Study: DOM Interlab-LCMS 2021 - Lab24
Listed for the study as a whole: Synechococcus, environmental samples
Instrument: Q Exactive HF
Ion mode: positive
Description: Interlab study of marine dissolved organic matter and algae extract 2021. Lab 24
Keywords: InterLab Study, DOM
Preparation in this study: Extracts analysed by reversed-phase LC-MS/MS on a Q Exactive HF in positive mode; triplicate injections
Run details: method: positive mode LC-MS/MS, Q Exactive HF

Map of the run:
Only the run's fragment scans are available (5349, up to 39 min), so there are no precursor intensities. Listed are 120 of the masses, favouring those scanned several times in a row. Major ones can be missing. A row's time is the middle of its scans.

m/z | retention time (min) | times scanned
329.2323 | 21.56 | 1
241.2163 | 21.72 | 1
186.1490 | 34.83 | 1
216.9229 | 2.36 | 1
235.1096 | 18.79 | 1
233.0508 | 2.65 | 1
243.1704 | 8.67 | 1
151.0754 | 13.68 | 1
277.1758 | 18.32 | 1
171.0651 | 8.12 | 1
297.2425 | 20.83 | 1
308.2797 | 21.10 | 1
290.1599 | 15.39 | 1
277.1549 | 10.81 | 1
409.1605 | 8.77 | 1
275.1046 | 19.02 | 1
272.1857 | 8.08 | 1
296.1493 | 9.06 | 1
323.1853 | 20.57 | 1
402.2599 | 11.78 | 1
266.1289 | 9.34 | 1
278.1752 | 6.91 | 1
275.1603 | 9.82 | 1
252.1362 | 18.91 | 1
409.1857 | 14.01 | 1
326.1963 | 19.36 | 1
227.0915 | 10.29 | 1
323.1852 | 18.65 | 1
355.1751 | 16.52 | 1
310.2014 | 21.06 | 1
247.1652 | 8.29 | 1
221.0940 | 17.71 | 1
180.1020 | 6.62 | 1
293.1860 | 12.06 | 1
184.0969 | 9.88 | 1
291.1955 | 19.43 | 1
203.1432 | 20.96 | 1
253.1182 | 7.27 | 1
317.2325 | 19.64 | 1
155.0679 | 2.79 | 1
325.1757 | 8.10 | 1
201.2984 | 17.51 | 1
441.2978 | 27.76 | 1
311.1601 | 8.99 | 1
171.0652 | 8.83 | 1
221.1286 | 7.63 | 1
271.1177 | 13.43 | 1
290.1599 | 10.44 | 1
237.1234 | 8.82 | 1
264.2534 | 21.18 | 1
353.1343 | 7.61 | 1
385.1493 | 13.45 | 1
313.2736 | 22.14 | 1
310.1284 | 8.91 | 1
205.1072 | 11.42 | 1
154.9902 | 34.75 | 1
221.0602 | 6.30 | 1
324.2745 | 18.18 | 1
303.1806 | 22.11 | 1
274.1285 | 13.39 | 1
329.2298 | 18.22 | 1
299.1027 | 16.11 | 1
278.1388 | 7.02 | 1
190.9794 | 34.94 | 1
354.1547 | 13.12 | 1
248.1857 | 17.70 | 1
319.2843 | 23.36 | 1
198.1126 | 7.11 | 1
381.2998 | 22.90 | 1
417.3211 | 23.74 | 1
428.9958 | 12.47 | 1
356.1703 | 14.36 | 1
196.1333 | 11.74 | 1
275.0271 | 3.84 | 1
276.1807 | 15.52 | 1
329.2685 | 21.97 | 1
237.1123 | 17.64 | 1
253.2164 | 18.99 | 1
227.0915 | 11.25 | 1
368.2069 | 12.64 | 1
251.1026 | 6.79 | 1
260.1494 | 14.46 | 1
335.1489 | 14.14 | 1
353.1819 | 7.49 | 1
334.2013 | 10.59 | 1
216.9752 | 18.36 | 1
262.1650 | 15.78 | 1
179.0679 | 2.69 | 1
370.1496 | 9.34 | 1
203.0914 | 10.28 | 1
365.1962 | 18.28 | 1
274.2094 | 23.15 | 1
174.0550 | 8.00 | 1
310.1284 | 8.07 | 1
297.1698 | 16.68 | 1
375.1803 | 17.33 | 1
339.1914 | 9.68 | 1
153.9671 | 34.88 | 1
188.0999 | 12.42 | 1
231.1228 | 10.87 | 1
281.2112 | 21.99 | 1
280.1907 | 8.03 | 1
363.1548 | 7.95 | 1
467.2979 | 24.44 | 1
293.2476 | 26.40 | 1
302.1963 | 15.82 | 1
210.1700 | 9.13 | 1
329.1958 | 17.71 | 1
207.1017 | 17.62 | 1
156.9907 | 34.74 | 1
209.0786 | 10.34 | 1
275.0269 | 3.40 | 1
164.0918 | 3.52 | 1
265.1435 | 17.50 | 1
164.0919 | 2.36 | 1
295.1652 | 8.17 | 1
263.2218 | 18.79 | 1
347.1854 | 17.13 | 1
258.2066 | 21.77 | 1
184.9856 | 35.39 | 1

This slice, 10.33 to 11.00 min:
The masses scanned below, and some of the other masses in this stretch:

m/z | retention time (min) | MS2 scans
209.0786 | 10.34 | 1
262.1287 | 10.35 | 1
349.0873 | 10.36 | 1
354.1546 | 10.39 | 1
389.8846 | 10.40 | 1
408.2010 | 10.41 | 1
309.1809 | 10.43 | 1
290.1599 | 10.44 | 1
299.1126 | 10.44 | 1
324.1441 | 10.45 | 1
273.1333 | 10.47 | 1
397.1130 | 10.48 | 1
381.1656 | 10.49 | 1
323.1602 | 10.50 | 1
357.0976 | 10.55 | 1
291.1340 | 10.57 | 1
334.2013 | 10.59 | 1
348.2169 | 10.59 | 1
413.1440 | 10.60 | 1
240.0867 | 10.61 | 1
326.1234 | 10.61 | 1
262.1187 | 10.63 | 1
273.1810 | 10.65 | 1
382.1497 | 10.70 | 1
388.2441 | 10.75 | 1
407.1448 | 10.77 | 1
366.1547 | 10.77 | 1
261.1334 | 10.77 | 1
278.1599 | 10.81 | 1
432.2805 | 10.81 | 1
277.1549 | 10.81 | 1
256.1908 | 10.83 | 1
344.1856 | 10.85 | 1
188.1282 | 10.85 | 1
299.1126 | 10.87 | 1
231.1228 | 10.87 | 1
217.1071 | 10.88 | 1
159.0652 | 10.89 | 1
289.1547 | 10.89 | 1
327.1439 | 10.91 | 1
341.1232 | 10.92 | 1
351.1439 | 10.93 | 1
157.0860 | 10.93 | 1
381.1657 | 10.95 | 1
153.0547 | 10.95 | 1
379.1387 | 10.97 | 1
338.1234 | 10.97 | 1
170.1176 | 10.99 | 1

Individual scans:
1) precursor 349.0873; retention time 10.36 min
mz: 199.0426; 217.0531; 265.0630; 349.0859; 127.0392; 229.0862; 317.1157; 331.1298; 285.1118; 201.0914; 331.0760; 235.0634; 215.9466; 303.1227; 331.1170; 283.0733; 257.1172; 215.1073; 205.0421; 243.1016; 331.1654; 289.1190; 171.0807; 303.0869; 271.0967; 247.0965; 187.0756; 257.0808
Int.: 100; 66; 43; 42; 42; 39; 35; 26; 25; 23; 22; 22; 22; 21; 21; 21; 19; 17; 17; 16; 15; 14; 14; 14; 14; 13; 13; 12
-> Reads as calcium adduct ion (CaC12H23NO6S+). Confidence 0.56.

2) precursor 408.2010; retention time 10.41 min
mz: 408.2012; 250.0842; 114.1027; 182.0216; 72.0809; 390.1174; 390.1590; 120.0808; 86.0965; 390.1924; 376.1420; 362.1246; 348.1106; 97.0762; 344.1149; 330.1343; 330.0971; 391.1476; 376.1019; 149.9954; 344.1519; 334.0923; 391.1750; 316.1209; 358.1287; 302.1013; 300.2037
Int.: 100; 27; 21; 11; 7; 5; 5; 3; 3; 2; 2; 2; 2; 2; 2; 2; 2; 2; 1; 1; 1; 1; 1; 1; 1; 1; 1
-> Formula candidates: C16H31ClN5O5+ 0.16. Small ions: 120.0808 C8H10N+, 114.1027 C5H12N3+, 97.0762 C5H9N2+, 86.0965 C5H12N+, 72.0809 C4H10N+.

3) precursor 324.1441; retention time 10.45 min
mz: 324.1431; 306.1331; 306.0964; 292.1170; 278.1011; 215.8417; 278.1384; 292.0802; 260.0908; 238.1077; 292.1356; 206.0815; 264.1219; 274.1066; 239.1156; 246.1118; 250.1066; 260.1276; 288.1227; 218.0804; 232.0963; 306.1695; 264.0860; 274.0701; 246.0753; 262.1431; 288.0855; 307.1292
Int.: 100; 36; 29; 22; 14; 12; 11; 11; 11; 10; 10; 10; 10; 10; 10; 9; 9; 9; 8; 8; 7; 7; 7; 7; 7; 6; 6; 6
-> Ion C16H22NO6+, likely [M+H]+ of C16H21NO6; structure open.

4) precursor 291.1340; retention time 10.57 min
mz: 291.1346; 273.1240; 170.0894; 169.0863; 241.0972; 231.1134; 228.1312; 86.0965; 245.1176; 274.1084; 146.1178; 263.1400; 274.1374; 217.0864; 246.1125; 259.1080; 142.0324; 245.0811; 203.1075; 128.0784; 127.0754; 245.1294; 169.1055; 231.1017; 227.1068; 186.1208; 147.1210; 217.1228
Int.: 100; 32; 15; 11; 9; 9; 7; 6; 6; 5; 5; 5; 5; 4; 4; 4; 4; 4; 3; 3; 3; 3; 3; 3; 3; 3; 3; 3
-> Ion C15H19N2O4+, likely [M+H]+ of C15H18N2O4; structure open. Confidence 0.83.
Peak formulas, by exact mass: 291.1346 precursor; 274.1084 C15H16NO4+ (NH3 lost); 273.1240 C15H17N2O3+ (H2O lost); 263.1400 C14H19N2O3+ (CO lost); 259.1080 C14H15N2O3+ (CH4O lost); 246.1125 C14H16NO3+ (CH3NO lost); 245.1294 C14H17N2O2+ (CH2O2 lost); 245.0811 C14H13O4+ (CH6N2 lost); 241.0972 C14H13N2O2+; 231.1134 C13H15N2O2+ (C2H4O2 lost); 231.1017 C14H15O3+ (CH4N2O lost); 217.1228 C14H17O2+ (CH2N2O2 lost); 217.0864 C13H13O3+ (C2H6N2O lost); 203.1075 C13H15O2+ (C2H4N2O2 lost); 169.0863 C9H13O3+; 127.0754 C7H11O2+; 86.0965 C5H12N+

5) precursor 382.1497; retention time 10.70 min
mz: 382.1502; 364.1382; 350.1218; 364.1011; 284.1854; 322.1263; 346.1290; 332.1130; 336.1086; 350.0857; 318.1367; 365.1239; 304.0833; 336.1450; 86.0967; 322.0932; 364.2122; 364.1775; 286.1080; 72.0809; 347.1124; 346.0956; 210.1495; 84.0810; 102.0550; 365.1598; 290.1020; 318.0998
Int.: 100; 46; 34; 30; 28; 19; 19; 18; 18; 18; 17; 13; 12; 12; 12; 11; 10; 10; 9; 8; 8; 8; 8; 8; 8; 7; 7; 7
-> The ion is C18H24NO8+.

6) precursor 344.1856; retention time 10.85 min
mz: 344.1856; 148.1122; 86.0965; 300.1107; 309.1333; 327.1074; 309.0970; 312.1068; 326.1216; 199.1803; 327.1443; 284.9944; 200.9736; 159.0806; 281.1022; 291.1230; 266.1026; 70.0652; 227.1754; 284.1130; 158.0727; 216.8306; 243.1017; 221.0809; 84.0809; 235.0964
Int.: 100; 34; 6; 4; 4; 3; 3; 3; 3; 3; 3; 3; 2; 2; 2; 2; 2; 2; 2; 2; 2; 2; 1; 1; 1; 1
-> Ion formula probably C20H26NO4+. Confidence 0.81.
Peak formulas, by exact mass: 344.1856 precursor; 243.1017 C15H15O3+; 235.0964 C13H15O4+; 221.0809 C12H13O4+; 159.0806 C11H11O+; 148.1122 C10H14N+; 86.0965 C5H12N+; 84.0809 C5H10N+; 70.0652 C4H8N+

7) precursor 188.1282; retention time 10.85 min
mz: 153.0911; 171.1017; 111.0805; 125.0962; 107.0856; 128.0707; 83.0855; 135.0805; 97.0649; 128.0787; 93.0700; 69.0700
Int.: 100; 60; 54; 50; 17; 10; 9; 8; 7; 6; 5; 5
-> The ion is C9H18NO3+. Confidence 1.00.
Peak formulas, by exact mass: 171.1017 C9H15O3+ (NH3 lost); 153.0911 C9H13O2+ (H2O + NH3 lost); 135.0805 C9H11O+ (2 H2O + NH3 lost); 125.0962 C8H13O+ (CH5NO2 lost); 111.0805 C7H11O+ (C2H7NO2 lost); 107.0856 C8H11+; 97.0649 C6H9O+ (C3H9NO2 lost); 93.0700 C7H9+; 83.0855 C6H11+; 69.0700 C5H9+

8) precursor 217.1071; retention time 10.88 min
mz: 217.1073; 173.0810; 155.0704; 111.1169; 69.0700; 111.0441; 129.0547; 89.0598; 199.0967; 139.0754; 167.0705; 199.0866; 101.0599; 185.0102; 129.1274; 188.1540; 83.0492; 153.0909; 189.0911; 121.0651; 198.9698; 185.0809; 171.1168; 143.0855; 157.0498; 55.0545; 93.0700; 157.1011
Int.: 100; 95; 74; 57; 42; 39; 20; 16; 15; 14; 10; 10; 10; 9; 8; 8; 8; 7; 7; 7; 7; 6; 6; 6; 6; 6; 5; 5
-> Ion C10H17O5+, likely [M+H]+ of C10H16O5; structure open. Confidence 0.79.
Peak formulas, by exact mass: 217.1073 precursor; 199.0967 C10H15O4+ (H2O lost); 185.0809 C9H13O4+ (CH4O lost); 173.0810 C8H13O4+ (C2H4O lost); 167.0705 C9H11O3+; 157.0498 C7H9O4+ (C3H8O lost); 155.0704 C8H11O3+ (C2H6O2 lost); 153.0909 C9H13O2+ (CH2O2 + H2O lost); 139.0754 C8H11O2+ (C2H6O3 lost); 129.1274 C8H17O+ (C2O4 lost); 129.0547 C6H9O3+ (C4H8O2 lost); 121.0651 C8H9O+; 111.1169 C8H15+; 111.0441 C6H7O2+; 101.0599 C5H9O2+; 93.0700 C7H9+; 89.0598 C4H9O2+; 83.0492 C5H7O+; 69.0700 C5H9+; 55.0545 C4H7+
Candidates, with the chance of each: Lactone G (AA-DEG), O=C1CCCCC(=O)OCCOCCO1 as [M+H]+ (0.47); bis(2-hydroxyethyl) hexanedioate, O=C(CCCCC(=O)OCCO)OCCO as [M+H-H2O]+ (0.08); other (0.45)

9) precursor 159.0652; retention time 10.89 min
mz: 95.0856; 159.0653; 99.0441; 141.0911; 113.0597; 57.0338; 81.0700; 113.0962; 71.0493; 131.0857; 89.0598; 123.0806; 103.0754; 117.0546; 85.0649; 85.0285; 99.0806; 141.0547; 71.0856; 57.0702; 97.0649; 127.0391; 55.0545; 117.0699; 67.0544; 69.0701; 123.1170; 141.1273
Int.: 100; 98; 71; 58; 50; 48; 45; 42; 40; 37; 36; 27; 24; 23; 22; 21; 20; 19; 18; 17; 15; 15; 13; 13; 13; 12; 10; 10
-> Ion C7H11O4+, likely [M+H]+ of C7H10O4; structure open. Confidence 0.88.
Peak formulas, by exact mass: 159.0653 precursor; 141.0547 C7H9O3+ (H2O lost); 127.0391 C6H7O3+ (CH4O lost); 117.0546 C5H9O3+ (C2H2O lost); 113.0597 C6H9O2+ (CH2O2 lost); 103.0754 C5H11O2+ (C2O2 lost); 99.0441 C5H7O2+ (C2H4O2 lost); 97.0649 C6H9O+ (CH2O3 lost); 89.0598 C4H9O2+ (C3H2O2 lost); 85.0649 C5H9O+ (C2H2O3 lost); 85.0285 C4H5O2+ (C3H6O2 lost); 81.0700 C6H9+ (CH2O4 lost); 71.0856 C5H11+ (C2O4 lost); 71.0493 C4H7O+ (C3H4O3 lost); 69.0701 C5H9+ (C2H2O4 lost); 67.0544 C5H7+ (C2H4O4 lost); 57.0702 C4H9+; 57.0338 C3H5O+; 55.0545 C4H7+

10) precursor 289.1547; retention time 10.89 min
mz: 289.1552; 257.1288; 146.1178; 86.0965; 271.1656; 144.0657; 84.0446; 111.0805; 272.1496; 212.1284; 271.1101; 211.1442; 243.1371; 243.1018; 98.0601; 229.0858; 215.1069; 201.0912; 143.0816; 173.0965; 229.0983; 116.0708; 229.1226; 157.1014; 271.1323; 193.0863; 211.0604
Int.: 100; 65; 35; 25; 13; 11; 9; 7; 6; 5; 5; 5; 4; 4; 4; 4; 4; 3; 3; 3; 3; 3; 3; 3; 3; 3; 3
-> Ion C16H21N2O3+, likely [M+H]+ of C16H20N2O3; structure open. Confidence 0.76.
Peak formulas, by exact mass: 289.1552 precursor; 257.1288 C15H17N2O2+ (CH4O lost); 243.1018 C15H15O3+ (CH6N2 lost); 229.1226 C15H17O2+ (CH4N2O lost); 229.0983 C13H13N2O2+ (C3H8O lost); 229.0858 C14H13O3+ (C2H8N2 lost); 215.1069 C14H15O2+ (C2H6N2O lost); 212.1284 C11H18NO3+ (C5H3N lost); 201.0912 C13H13O2+ (C3H8N2O lost); 193.0863 C11H13O3+ (C5H8N2 lost); 173.0965 C12H13O+; 157.1014 C12H13+; 146.1178 C7H16NO2+; 144.0657 C6H10NO3+; 143.0816 C6H11N2O2+; 116.0708 C5H10NO2+; 111.0805 C7H11O+; 98.0601 C5H8NO+; 86.0965 C5H12N+; 84.0446 C4H6NO+

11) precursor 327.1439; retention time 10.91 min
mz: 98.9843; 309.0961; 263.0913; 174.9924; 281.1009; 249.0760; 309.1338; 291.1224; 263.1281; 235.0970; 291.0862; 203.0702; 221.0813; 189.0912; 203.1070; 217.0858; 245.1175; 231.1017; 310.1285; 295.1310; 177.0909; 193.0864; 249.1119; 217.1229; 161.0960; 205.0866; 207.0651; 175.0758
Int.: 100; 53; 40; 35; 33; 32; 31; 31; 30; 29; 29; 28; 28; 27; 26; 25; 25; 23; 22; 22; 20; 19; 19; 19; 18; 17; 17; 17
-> Ion C16H23O7+, likely [M+H]+ of C16H22O7; structure open. Confidence 0.79.
Peak formulas, by exact mass: 309.1338 C16H21O6+ (H2O lost); 291.1224 C16H19O5+ (2 H2O lost); 263.1281 C15H19O4+ (CH2O2 + H2O lost); 263.0913 C14H15O5+; 249.1119 C14H17O4+ (C2H6O3 lost); 249.0760 C13H13O5+; 245.1175 C15H17O3+; 235.0970 C13H15O4+ (C3H8O3 lost); 231.1017 C14H15O3+; 221.0813 C12H13O4+; 217.1229 C14H17O2+; 217.0858 C13H13O3+; 207.0651 C11H11O4+; 205.0866 C12H13O3+; 203.1070 C13H15O2+; 193.0864 C11H13O3+; 189.0912 C12H13O2+; 177.0909 C11H13O2+; 175.0758 C11H11O2+; 161.0960 C11H13O+

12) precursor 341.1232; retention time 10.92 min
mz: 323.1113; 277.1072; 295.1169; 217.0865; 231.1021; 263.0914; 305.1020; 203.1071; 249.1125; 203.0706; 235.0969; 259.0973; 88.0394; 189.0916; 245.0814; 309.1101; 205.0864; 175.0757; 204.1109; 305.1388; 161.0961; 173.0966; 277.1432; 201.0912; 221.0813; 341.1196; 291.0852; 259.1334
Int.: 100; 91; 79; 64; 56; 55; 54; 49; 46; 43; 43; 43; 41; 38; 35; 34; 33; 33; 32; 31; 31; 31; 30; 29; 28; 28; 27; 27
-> Ion C16H21O8+, likely [M+H]+ of C16H20O8; structure open. Confidence 0.93.
Peak formulas, by exact mass: 341.1196 precursor; 305.1020 C16H17O6+ (2 H2O lost); 277.1072 C15H17O5+ (CH2O2 + H2O lost); 263.0914 C14H15O5+ (C2H6O3 lost); 259.0973 C15H15O4+; 249.1125 C14H17O4+ (C2H4O4 lost); 245.0814 C14H13O4+; 235.0969 C13H15O4+; 231.1021 C14H15O3+; 221.0813 C12H13O4+; 217.0865 C13H13O3+; 205.0864 C12H13O3+; 203.1071 C13H15O2+; 203.0706 C12H11O3+; 201.0912 C13H13O2+; 189.0916 C12H13O2+; 175.0757 C11H11O2+; 173.0966 C12H13O+; 161.0961 C11H13O+

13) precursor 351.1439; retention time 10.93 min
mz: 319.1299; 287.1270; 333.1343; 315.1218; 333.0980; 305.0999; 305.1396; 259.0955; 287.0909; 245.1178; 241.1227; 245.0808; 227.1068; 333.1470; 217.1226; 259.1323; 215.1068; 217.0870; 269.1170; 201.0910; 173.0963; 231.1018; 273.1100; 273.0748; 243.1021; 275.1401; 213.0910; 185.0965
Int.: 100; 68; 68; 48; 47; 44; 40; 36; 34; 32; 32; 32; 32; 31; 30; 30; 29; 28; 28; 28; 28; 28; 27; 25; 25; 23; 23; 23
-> Ion C18H23O7+, likely [M+H]+ of C18H22O7; structure open. Confidence 0.92.
Peak formulas, by exact mass: 333.1343 C18H21O6+ (H2O lost); 305.1396 C17H21O5+ (CH2O2 lost); 287.0909 C16H15O5+; 269.1170 C17H17O3+; 259.1323 C16H19O3+ (C2H4O4 lost); 245.1178 C15H17O3+; 245.0808 C14H13O4+; 243.1021 C15H15O3+; 241.1227 C16H17O2+; 231.1018 C14H15O3+; 227.1068 C15H15O2+; 217.1226 C14H17O2+; 217.0870 C13H13O3+; 215.1068 C14H15O2+; 213.0910 C14H13O2+; 201.0910 C13H13O2+; 185.0965 C13H13O+; 173.0963 C12H13O+

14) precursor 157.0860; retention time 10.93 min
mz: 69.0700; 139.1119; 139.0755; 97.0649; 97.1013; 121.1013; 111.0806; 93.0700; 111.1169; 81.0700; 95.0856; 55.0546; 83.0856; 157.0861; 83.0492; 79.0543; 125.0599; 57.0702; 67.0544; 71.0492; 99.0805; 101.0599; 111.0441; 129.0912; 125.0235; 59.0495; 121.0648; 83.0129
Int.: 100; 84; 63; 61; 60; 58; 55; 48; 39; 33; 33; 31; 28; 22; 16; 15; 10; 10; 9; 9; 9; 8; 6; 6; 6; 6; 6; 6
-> Ion C8H13O3+, likely [M+H]+ of C8H12O3; structure open. Confidence 0.76.
Peak formulas, by exact mass: 157.0861 precursor; 139.0755 C8H11O2+ (H2O lost); 129.0912 C7H13O2+ (CO lost); 125.0599 C7H9O2+ (CH4O lost); 121.0648 C8H9O+ (2 H2O lost); 111.0806 C7H11O+ (CH2O2 lost); 111.0441 C6H7O2+ (C2H6O lost); 101.0599 C5H9O2+ (C3H4O lost); 99.0805 C6H11O+ (C2H2O2 lost); 97.0649 C6H9O+ (C2H4O2 lost); 95.0856 C7H11+ (CH2O3 lost); 93.0700 C7H9+ (CH2O2 + H2O lost); 83.0856 C6H11+ (C2H2O3 lost); 83.0492 C5H7O+ (C3H6O2 lost); 83.0129 C4H3O2+ (C4H10O lost); 81.0700 C6H9+ (C2H4O3 lost); 79.0543 C6H7+ (C2H6O3 lost); 71.0492 C4H7O+ (C4H6O2 lost); 69.0700 C5H9+ (C3H4O3 lost); 67.0544 C5H7+ (C3H6O3 lost); 59.0495 C3H7O+ (C5H6O2 lost); 57.0702 C4H9+; 55.0546 C4H7+

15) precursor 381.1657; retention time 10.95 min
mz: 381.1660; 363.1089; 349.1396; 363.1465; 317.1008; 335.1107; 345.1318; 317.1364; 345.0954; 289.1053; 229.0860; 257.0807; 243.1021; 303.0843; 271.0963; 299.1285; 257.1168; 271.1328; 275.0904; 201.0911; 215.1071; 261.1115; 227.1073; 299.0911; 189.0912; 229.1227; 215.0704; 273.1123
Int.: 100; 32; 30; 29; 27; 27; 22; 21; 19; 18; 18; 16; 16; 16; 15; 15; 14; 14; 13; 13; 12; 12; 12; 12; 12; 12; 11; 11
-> Reads as calcium adduct ion (CaC12H32NO8Na+). Confidence 0.65.

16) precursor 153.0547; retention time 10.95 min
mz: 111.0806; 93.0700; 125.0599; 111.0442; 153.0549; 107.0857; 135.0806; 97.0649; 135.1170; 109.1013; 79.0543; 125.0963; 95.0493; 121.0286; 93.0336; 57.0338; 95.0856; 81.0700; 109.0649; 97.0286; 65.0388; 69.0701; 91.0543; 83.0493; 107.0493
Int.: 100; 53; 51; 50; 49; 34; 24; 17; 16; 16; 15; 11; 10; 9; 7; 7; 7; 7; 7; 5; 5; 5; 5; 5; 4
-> The ion is C8H9O3+.

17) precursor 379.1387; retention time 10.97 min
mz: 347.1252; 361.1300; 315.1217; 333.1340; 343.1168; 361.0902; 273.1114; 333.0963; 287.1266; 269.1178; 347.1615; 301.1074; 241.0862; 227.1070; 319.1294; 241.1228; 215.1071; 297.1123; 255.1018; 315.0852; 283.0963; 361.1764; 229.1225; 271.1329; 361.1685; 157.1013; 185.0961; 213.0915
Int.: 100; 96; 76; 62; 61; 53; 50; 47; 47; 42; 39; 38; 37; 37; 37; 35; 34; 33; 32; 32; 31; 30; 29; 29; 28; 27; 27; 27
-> Ion C19H23O8+, likely [M+H]+ of C19H22O8; structure open. Confidence 0.86.
Peak formulas, by exact mass: 333.1340 C18H21O6+ (CH2O2 lost); 333.0963 C17H17O7+ (C2H6O lost); 301.1074 C17H17O5+ (C2H6O3 lost); 297.1123 C18H17O4+; 283.0963 C17H15O4+; 271.1329 C17H19O3+; 269.1178 C17H17O3+; 255.1018 C16H15O3+; 241.1228 C16H17O2+; 241.0862 C15H13O3+; 229.1225 C15H17O2+; 227.1070 C15H15O2+; 215.1071 C14H15O2+; 213.0915 C14H13O2+; 185.0961 C13H13O+; 157.1013 C12H13+

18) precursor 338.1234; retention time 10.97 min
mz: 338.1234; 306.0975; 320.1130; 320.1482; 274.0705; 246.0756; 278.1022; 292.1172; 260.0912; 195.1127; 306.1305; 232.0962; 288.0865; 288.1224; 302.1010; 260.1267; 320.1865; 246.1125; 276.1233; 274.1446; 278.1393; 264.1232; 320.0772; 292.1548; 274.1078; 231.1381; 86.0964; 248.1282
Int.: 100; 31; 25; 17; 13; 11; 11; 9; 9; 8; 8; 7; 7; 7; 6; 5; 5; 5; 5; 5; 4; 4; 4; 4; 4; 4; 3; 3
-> Ion formula probably C16H20NO7+. The call may need more than this one scan. Confidence 0.54.
Peak formulas, by exact mass: 338.1234 precursor; 320.1130 C16H18NO6+ (H2O lost); 306.0975 C15H16NO6+ (CH4O lost); 288.0865 C15H14NO5+; 278.1022 C14H16NO5+ (C2H4O2 lost); 276.1233 C15H18NO4+ (CH2O3 lost); 274.1078 C15H16NO4+ (CH2O2 + H2O lost); 274.0705 C14H12NO5+; 264.1232 C14H18NO4+ (C2H2O3 lost); 260.0912 C14H14NO4+ (C2H6O3 lost); 248.1282 C14H18NO3+ (C2H2O4 lost); 246.1125 C14H16NO3+ (C2H4O4 lost); 246.0756 C13H12NO4+ (C3H8O3 lost); 232.0962 C13H14NO3+; 231.1381 C15H19O2+; 86.0964 C5H12N+

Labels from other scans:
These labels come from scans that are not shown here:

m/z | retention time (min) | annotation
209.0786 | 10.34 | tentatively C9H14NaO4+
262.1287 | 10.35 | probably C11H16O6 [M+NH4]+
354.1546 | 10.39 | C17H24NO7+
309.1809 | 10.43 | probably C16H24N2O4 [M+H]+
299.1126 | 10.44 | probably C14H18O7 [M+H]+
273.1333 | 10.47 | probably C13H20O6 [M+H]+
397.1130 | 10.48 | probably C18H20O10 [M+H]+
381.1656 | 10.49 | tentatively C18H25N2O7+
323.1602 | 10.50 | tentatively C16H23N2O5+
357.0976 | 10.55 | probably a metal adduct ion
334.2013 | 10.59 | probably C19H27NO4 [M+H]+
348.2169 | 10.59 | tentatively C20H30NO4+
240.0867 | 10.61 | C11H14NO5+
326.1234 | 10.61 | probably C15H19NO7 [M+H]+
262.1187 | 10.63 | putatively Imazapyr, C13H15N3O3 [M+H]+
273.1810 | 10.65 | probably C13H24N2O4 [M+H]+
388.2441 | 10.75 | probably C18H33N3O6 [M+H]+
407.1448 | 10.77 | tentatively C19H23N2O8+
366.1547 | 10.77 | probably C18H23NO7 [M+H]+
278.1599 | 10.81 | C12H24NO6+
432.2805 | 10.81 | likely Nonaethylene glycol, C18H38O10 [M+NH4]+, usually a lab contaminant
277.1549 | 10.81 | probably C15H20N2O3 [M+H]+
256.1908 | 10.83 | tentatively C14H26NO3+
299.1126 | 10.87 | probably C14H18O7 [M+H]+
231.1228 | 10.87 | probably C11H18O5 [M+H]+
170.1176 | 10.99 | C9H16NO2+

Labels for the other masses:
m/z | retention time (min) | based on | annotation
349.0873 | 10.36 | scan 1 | probably a calcium adduct ion
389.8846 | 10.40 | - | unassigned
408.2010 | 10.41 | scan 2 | unassigned
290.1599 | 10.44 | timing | probably [M+NH4]+ of the molecule that gives 273.1333 (C13H20O6)
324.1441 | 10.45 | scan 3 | probably C16H21NO6 [M+H]+
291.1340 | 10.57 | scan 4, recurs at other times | probably C15H18N2O4 [M+H]+ (perhaps background, or a peak's tail)
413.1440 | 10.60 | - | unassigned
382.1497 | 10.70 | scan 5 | probably C18H24NO8+
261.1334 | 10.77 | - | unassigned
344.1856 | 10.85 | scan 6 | tentatively C20H26NO4+
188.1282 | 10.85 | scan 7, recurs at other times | C9H18NO3+ (perhaps background, or a peak's tail)
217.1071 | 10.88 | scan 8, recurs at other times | probably C10H16O5 [M+H]+ (perhaps background, or a peak's tail)
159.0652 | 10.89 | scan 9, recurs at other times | probably C7H10O4 [M+H]+ (perhaps background, or a peak's tail)
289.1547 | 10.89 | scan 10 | probably C16H20N2O3 [M+H]+
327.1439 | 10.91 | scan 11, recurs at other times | probably C16H22O7 [M+H]+ (perhaps background, or a peak's tail)
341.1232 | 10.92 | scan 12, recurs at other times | probably C16H20O8 [M+H]+ (perhaps background, or a peak's tail)
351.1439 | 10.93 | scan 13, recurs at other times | probably C18H22O7 [M+H]+ (perhaps background, or a peak's tail)
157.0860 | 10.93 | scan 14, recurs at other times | probably C8H12O3 [M+H]+ (perhaps background, or a peak's tail)
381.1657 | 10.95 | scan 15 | probably a calcium adduct ion
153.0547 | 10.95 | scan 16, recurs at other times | probably C8H9O3+ (perhaps background, or a peak's tail)
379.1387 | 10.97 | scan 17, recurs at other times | probably C19H22O8 [M+H]+ (perhaps background, or a peak's tail)
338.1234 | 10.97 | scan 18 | tentatively C16H20NO7+

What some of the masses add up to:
- At 10.47 min, 2 masses probably come from one molecule, C13H20O6: 273.1333 [M+H]+ and 290.1599 [M+NH4]+.